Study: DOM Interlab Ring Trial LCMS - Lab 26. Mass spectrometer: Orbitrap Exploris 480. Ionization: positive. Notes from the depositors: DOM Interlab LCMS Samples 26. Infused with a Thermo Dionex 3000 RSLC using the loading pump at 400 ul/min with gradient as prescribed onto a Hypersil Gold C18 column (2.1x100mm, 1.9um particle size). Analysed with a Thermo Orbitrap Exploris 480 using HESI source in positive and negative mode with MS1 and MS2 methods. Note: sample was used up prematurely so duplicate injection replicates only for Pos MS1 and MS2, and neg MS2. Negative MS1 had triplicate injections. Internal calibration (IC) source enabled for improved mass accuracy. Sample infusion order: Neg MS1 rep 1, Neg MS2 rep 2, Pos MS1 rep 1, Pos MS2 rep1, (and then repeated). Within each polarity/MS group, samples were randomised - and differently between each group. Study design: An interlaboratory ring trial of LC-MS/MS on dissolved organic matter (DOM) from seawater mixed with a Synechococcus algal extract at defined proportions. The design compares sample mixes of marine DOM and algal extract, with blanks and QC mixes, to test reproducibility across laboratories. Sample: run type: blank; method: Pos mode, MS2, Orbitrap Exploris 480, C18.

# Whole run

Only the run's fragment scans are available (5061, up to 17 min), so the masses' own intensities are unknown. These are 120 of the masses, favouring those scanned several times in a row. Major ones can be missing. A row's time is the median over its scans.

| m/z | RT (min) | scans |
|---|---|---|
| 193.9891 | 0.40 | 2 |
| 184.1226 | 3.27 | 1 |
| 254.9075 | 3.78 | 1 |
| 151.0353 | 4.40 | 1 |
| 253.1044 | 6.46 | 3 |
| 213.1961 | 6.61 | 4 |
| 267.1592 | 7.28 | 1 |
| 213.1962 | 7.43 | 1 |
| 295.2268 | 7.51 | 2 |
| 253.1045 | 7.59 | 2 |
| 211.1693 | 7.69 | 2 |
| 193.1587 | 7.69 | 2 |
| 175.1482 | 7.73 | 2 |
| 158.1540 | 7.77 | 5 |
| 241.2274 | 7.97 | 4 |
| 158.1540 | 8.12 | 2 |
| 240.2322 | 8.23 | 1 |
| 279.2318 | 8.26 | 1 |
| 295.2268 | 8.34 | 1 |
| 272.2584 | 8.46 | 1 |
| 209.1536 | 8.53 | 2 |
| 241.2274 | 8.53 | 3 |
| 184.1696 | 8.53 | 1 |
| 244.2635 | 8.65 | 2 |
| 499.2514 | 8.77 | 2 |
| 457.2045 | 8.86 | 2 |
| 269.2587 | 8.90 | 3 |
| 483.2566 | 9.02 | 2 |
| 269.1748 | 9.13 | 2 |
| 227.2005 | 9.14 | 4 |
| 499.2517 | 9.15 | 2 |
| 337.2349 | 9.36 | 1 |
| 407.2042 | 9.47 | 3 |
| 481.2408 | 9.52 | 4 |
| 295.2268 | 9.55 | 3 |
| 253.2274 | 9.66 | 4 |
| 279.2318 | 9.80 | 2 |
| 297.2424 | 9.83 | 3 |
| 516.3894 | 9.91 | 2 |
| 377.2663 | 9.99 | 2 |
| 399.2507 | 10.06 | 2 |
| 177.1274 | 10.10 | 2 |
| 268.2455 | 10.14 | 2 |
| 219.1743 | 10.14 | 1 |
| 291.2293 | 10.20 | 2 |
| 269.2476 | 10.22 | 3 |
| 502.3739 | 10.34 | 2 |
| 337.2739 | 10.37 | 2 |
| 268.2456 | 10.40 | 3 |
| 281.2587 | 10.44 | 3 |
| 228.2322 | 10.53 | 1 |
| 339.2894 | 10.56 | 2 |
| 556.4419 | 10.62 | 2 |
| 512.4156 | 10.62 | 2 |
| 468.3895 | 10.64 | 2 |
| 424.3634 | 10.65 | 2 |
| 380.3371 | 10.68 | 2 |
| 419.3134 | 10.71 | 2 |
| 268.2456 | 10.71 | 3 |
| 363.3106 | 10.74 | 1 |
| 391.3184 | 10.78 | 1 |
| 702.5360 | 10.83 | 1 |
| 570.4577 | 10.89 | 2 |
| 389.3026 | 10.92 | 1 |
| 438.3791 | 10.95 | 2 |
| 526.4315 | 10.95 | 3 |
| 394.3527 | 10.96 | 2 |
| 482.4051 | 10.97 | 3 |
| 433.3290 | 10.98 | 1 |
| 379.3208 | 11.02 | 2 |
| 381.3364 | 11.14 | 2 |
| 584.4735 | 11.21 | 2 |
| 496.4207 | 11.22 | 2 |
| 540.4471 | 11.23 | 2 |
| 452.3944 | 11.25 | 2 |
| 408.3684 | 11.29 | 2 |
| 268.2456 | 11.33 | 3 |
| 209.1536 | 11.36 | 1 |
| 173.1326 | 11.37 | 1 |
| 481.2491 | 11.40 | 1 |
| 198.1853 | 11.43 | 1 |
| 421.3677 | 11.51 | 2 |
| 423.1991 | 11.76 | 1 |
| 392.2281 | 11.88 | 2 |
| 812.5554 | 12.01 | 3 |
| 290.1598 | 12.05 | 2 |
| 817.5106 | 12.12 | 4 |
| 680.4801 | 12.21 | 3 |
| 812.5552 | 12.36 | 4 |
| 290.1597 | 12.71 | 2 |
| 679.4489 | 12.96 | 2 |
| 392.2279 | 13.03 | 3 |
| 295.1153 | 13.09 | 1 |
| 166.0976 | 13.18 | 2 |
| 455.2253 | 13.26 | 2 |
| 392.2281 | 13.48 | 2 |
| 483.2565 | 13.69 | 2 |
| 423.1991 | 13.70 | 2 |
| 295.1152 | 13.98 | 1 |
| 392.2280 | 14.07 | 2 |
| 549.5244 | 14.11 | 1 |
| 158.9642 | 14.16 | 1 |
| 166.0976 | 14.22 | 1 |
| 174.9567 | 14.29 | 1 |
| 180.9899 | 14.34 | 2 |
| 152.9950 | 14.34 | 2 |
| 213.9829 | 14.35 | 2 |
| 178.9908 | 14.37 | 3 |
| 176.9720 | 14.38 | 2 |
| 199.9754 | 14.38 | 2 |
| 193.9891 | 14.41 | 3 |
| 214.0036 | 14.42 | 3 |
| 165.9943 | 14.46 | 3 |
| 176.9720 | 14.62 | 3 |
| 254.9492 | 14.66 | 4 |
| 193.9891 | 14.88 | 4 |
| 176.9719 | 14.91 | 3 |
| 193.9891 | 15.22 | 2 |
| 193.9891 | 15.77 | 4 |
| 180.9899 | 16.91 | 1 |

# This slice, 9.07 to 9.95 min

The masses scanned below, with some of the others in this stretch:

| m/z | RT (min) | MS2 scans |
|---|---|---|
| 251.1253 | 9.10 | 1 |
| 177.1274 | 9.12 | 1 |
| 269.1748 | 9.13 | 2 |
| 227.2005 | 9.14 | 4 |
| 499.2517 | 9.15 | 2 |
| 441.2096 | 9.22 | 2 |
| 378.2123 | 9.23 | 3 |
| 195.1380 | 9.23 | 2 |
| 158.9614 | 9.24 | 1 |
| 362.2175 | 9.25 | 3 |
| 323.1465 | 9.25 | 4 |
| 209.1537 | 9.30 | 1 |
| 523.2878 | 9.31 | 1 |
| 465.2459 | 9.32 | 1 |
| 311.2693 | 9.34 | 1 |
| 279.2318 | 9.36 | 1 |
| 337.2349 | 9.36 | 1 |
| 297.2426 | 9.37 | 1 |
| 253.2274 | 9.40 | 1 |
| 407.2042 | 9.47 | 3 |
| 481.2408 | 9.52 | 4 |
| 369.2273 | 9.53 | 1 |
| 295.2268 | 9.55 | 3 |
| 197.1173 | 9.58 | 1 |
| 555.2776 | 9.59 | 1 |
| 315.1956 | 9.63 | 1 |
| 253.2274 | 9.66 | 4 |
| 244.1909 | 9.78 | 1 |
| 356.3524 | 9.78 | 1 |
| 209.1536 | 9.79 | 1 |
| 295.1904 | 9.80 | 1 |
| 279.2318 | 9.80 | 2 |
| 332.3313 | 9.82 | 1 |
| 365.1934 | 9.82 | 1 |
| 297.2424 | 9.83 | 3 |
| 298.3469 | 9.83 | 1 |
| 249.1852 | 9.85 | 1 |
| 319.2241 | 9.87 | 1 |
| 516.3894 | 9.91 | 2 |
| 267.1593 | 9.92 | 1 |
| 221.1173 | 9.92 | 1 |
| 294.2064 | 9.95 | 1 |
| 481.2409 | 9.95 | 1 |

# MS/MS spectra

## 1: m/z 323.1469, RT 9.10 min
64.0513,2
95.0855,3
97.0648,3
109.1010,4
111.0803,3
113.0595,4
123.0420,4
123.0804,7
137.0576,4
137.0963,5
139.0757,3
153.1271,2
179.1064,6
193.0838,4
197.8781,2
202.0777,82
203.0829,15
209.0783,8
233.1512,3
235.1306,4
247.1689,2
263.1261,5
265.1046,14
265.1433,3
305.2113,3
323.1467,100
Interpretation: Ion formula probably C15H24NaO6+.

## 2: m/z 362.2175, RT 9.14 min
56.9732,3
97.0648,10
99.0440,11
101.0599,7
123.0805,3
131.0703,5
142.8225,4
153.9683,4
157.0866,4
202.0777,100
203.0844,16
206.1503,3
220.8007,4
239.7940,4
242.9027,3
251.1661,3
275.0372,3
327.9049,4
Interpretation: Ion formula probably C17H32NO7+. This ion alone may not settle the call. Some main peaks are unassigned, so the spectrum may be mixed.

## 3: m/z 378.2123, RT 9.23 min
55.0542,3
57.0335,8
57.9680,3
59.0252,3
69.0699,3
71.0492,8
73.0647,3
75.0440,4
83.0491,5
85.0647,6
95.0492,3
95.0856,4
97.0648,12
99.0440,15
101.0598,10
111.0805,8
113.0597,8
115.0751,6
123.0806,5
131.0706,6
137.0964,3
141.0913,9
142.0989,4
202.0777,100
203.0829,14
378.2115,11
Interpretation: Ion formula probably C17H32NO8+. Confidence 0.59.
Candidates for C17H28O8 [M+NH4]+, with the chance of each: C(OCC(COCC1CO1)(COCC1CO1)COCC1CO1)C1CO1 (0.19) | none of these (0.81)
Peak assignments: 57.0335 C3H5O+ | 71.0492 C4H7O+ | 83.0491 C5H7O+ | 85.0647 C5H9O+ | 97.0648 C6H9O+ | 99.0440 C5H7O2+ | 101.0598 C5H9O2+ | 111.0805 C7H11O+ | 113.0597 C6H9O2+ | 115.0751 C6H11O2+ | 131.0706 C6H11O3+ | 141.0913 C8H13O2+ | 378.2115 C17H32NO8+ (precursor)

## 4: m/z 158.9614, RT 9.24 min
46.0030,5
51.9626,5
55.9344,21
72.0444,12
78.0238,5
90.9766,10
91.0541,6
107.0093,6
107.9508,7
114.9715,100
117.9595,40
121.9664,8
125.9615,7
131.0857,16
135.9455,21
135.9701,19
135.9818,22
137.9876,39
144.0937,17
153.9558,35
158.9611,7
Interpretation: Reads as salt cluster ion. Confidence 0.80.

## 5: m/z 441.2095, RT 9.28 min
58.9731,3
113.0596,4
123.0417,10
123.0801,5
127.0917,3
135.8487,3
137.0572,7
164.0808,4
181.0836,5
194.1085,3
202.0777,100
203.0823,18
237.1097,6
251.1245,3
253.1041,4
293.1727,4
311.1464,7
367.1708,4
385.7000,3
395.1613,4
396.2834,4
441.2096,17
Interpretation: Ion formula probably C20H34NaO9+. This ion alone may not settle the call. Confidence 0.60.
Peak assignments: 123.0417 C5H8NaO2+ | 137.0572 C6H10NaO2+ | 181.0836 C8H14NaO3+ | 237.1097 C11H18NaO4+ | 311.1464 C14H24NaO6+ | 441.2096 C20H34NaO9+ (precursor)

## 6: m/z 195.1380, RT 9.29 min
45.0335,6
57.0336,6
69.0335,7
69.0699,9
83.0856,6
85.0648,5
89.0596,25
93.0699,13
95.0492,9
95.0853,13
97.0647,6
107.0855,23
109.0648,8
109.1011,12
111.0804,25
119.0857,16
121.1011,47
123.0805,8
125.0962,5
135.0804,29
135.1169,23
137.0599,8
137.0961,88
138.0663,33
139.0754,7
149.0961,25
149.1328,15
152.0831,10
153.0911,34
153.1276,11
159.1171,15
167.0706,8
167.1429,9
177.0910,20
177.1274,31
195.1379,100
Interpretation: Composition C12H19O2+; not identified further. Confidence 1.00.
Peak assignments: 45.0335 C2H5O+ | 57.0336 C3H5O+ | 69.0335 C4H5O+ | 69.0699 C5H9+ | 83.0856 C6H11+ | 85.0648 C5H9O+ | 93.0699 C7H9+ | 95.0492 C6H7O+ | 95.0853 C7H11+ | 97.0647 C6H9O+ | 107.0855 C8H11+ | 109.0648 C7H9O+ | 109.1011 C8H13+ | 111.0804 C7H11O+ | 119.0857 C9H11+ | 121.1011 C9H13+ | 125.0962 C8H13O+ | 135.0804 C9H11O+ | 135.1169 C10H15+ | 137.0599 C8H9O2+ | 137.0961 C9H13O+ | 139.0754 C8H11O2+ | 149.0961 C10H13O+ | 149.1328 C11H17+ | 152.0831 C9H12O2+• | 153.0911 C9H13O2+ | 153.1276 C10H17O+ | 159.1171 C12H15+ | 167.1429 C11H19O+ | 177.1274 C12H17O+ | 195.1379 C12H19O2+ (precursor)

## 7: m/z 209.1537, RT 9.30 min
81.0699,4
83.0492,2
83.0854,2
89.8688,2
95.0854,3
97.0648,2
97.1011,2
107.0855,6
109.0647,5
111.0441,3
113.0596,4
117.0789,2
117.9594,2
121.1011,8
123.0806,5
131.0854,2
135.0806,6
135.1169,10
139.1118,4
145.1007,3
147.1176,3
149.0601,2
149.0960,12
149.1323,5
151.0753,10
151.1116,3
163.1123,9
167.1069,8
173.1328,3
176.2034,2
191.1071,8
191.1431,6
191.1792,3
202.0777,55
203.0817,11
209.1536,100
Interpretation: Likely formula C13H20O2 ([M+H]+, ion C13H21O2+). Confidence 0.88.
Peak assignments: 81.0699 C6H9+ | 83.0492 C5H7O+ | 83.0854 C6H11+ | 95.0854 C7H11+ | 97.0648 C6H9O+ | 107.0855 C8H11+ | 109.0647 C7H9O+ | 111.0441 C6H7O2+ | 113.0596 C6H9O2+ | 121.1011 C9H13+ | 135.0806 C9H11O+ | 135.1169 C10H15+ | 139.1118 C9H15O+ | 145.1007 C11H13+ | 147.1176 C11H15+ | 149.0960 C10H13O+ | 149.1323 C11H17+ | 151.0753 C9H11O2+ | 151.1116 C10H15O+ | 163.1123 C11H15O+ | 167.1069 C10H15O2+ | 173.1328 C13H17+ | 191.1431 C13H19O+ | 209.1536 C13H21O2+ (precursor)

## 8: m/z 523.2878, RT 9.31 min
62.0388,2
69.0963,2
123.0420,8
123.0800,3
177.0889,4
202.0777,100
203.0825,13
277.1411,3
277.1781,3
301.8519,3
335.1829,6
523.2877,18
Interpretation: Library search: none. Candidate ion formulas, none certain: C26H44NaO9+, score 0.51. Top candidate: [M+Na]+ of C26H44O9. If C26H44NaO9+: peaks explained: 335.1829 C17H28NaO5+, 123.0420 C5H8NaO2+.

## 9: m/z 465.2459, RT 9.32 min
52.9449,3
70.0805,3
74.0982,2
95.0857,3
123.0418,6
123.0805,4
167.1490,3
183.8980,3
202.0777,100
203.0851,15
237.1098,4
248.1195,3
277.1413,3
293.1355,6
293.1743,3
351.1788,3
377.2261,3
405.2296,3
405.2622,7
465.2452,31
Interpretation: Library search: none. Candidate ion formulas, none certain: C23H38NaO8+, score 0.60. Top candidate: [M+Na]+ of C23H38O8. If C23H38NaO8+: fragments: 293.1355 C14H22NaO5+, 237.1098 C11H18NaO4+, 123.0418 C5H8NaO2+.

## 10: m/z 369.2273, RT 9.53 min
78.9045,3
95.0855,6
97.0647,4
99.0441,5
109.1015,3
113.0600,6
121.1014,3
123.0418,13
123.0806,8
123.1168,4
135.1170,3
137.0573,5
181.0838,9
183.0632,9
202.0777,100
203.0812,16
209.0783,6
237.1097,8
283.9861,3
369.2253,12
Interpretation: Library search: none. Candidate ion formulas, none certain: C20H33O6+, score 0.45. Low-mass fragments fit 113.0600 C6H9O2+, 99.0441 C5H7O2+, 95.0855 C7H11+.

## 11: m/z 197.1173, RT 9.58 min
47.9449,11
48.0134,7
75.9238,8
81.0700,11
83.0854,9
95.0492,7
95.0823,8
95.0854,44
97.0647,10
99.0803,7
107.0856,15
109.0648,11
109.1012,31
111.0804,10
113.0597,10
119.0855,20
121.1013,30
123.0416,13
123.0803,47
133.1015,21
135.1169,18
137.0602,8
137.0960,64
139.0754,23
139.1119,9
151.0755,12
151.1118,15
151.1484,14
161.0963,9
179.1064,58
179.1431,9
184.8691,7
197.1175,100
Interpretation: Composition C11H17O3+; not identified further. Confidence 1.00. Class: Benzofurans.
Peak assignments: 81.0700 C6H9+ | 83.0854 C6H11+ | 95.0492 C6H7O+ | 95.0854 C7H11+ | 97.0647 C6H9O+ | 99.0803 C6H11O+ | 107.0856 C8H11+ | 109.0648 C7H9O+ | 109.1012 C8H13+ | 111.0804 C7H11O+ | 113.0597 C6H9O2+ | 119.0855 C9H11+ | 121.1013 C9H13+ | 133.1015 C10H13+ | 135.1169 C10H15+ | 137.0602 C8H9O2+ | 137.0960 C9H13O+ | 139.0754 C8H11O2+ | 139.1119 C9H15O+ | 151.0755 C9H11O2+ | 151.1118 C10H15O+ | 161.0963 C11H13O+ | 179.1064 C11H15O2+ | 197.1175 C11H17O3+ (precursor)

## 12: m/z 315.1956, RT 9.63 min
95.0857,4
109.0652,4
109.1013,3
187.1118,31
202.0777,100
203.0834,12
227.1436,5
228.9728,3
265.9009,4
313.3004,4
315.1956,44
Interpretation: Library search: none. Candidate ion formulas, none certain: C20H27O3+, score 0.46.

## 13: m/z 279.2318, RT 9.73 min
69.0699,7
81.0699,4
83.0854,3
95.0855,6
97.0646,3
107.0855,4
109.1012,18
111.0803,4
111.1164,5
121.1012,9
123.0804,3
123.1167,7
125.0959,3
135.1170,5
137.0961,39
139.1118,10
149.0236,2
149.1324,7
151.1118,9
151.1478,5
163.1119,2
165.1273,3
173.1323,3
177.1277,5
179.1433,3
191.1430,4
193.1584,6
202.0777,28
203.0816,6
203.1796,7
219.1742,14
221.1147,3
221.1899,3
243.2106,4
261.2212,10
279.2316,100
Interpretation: Composition C18H31O2+; not identified further. Confidence 1.00.
Peak assignments: 69.0699 C5H9+ | 81.0699 C6H9+ | 83.0854 C6H11+ | 95.0855 C7H11+ | 97.0646 C6H9O+ | 107.0855 C8H11+ | 109.1012 C8H13+ | 111.0803 C7H11O+ | 111.1164 C8H15+ | 121.1012 C9H13+ | 123.1167 C9H15+ | 125.0959 C8H13O+ | 135.1170 C10H15+ | 137.0961 C9H13O+ | 139.1118 C9H15O+ | 149.1324 C11H17+ | 151.1118 C10H15O+ | 151.1478 C11H19+ | 163.1119 C11H15O+ | 165.1273 C11H17O+ | 177.1277 C12H17O+ | 179.1433 C12H19O+ | 191.1430 C13H19O+ | 193.1584 C13H21O+ | 203.1796 C15H23+ | 219.1742 C15H23O+ | 221.1899 C15H25O+ | 243.2106 C18H27+ | 261.2212 C18H29O+ | 279.2316 C18H31O2+ (precursor)

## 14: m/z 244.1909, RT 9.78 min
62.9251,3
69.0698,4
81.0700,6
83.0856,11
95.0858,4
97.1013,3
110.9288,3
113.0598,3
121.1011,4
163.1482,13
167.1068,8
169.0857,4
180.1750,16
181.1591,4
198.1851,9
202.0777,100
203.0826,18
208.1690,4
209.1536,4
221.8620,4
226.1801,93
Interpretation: Likely formula C13H25NO3 ([M+H]+, ion C13H26NO3+). Confidence 0.88.
Peak assignments: 81.0700 C6H9+ | 83.0856 C6H11+ | 163.1482 C12H19+ | 167.1068 C10H15O2+ | 180.1750 C12H22N+ | 181.1591 C12H21O+ | 198.1851 C12H24NO+ | 208.1690 C13H22NO+ | 226.1801 C13H24NO2+

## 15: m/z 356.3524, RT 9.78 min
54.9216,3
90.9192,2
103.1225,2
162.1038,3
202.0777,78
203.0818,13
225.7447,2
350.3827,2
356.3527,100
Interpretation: Ion formula probably C22H46NO2+.

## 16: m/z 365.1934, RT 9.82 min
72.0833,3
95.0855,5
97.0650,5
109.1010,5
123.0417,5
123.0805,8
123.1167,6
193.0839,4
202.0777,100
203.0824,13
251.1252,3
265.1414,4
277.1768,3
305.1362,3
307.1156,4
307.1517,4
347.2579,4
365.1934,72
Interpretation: Ion formula probably C18H30NaO6+. This ion alone may not settle the call.

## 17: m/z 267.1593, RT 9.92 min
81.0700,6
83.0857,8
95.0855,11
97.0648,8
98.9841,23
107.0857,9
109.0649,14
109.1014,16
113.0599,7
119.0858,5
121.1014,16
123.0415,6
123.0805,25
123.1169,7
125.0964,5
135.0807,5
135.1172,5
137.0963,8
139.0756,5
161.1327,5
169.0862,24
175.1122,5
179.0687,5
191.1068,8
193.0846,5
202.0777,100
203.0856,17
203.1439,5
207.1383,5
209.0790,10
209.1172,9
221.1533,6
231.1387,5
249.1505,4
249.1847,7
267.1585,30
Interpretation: Likely formula C15H22O4 ([M+H]+, ion C15H23O4+).

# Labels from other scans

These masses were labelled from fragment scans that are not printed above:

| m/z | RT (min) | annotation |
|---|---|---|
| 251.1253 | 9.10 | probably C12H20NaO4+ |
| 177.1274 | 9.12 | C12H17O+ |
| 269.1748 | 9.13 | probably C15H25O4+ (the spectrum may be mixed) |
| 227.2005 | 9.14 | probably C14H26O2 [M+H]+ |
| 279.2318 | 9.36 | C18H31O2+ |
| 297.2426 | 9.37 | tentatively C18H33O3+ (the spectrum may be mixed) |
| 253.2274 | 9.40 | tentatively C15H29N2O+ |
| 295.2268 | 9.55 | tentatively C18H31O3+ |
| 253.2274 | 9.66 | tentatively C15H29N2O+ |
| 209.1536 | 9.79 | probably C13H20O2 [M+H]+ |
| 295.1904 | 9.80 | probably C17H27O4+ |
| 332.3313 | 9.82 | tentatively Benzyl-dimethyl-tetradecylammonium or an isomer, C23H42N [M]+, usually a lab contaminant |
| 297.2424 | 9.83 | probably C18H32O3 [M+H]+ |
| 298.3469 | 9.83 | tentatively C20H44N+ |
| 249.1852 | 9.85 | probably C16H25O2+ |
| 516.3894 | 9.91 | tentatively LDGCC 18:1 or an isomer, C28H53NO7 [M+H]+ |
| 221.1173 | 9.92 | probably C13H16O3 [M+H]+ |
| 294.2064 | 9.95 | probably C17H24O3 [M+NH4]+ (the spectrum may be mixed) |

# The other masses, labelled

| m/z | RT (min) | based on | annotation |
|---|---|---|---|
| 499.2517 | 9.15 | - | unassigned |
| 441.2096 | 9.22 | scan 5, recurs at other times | tentatively C20H34NaO9+ (perhaps background, or a peak's tail) |
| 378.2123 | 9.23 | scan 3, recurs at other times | tentatively C17H32NO8+ (perhaps background, or a peak's tail) |
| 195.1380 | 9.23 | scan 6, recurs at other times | C12H19O2+ (perhaps background, or a peak's tail) |
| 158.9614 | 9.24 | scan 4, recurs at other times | probably a salt cluster ion (perhaps background, or a peak's tail) |
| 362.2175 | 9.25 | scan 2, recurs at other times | tentatively C17H32NO7+ (the spectrum may be mixed) (perhaps background, or a peak's tail) |
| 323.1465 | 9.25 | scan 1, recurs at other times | tentatively C15H24NaO6+ (perhaps background, or a peak's tail) |
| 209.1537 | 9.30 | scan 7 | probably C13H20O2 [M+H]+ |
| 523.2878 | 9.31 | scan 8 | unassigned |
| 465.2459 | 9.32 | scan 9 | unassigned |
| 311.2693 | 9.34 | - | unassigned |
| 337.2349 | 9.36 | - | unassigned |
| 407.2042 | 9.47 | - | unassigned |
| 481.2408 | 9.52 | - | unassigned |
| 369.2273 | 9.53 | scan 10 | unassigned |
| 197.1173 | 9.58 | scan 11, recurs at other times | C11H17O3+ (perhaps background, or a peak's tail) |
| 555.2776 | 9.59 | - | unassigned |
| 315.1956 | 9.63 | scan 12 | unassigned |
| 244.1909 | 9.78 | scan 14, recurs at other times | probably C13H25NO3 [M+H]+ (perhaps background, or a peak's tail) |
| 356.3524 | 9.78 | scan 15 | tentatively C22H46NO2+ |
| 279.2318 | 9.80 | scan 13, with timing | probably [M+H-H2O]+ of the molecule that gives 297.2424 (C18H32O3) |
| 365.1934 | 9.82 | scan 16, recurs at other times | tentatively C18H30NaO6+ (perhaps background, or a peak's tail) |
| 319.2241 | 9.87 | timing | probably [M+Na]+ of the molecule that gives 297.2424 (C18H32O3) |
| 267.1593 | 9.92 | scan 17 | probably C15H22O4 [M+H]+ |
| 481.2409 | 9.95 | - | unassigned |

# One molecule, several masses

- At 9.83 min, 3 masses probably come from one molecule, C18H32O3: 297.2424 [M+H]+, 319.2241 [M+Na]+ and 279.2318 [M+H-H2O]+.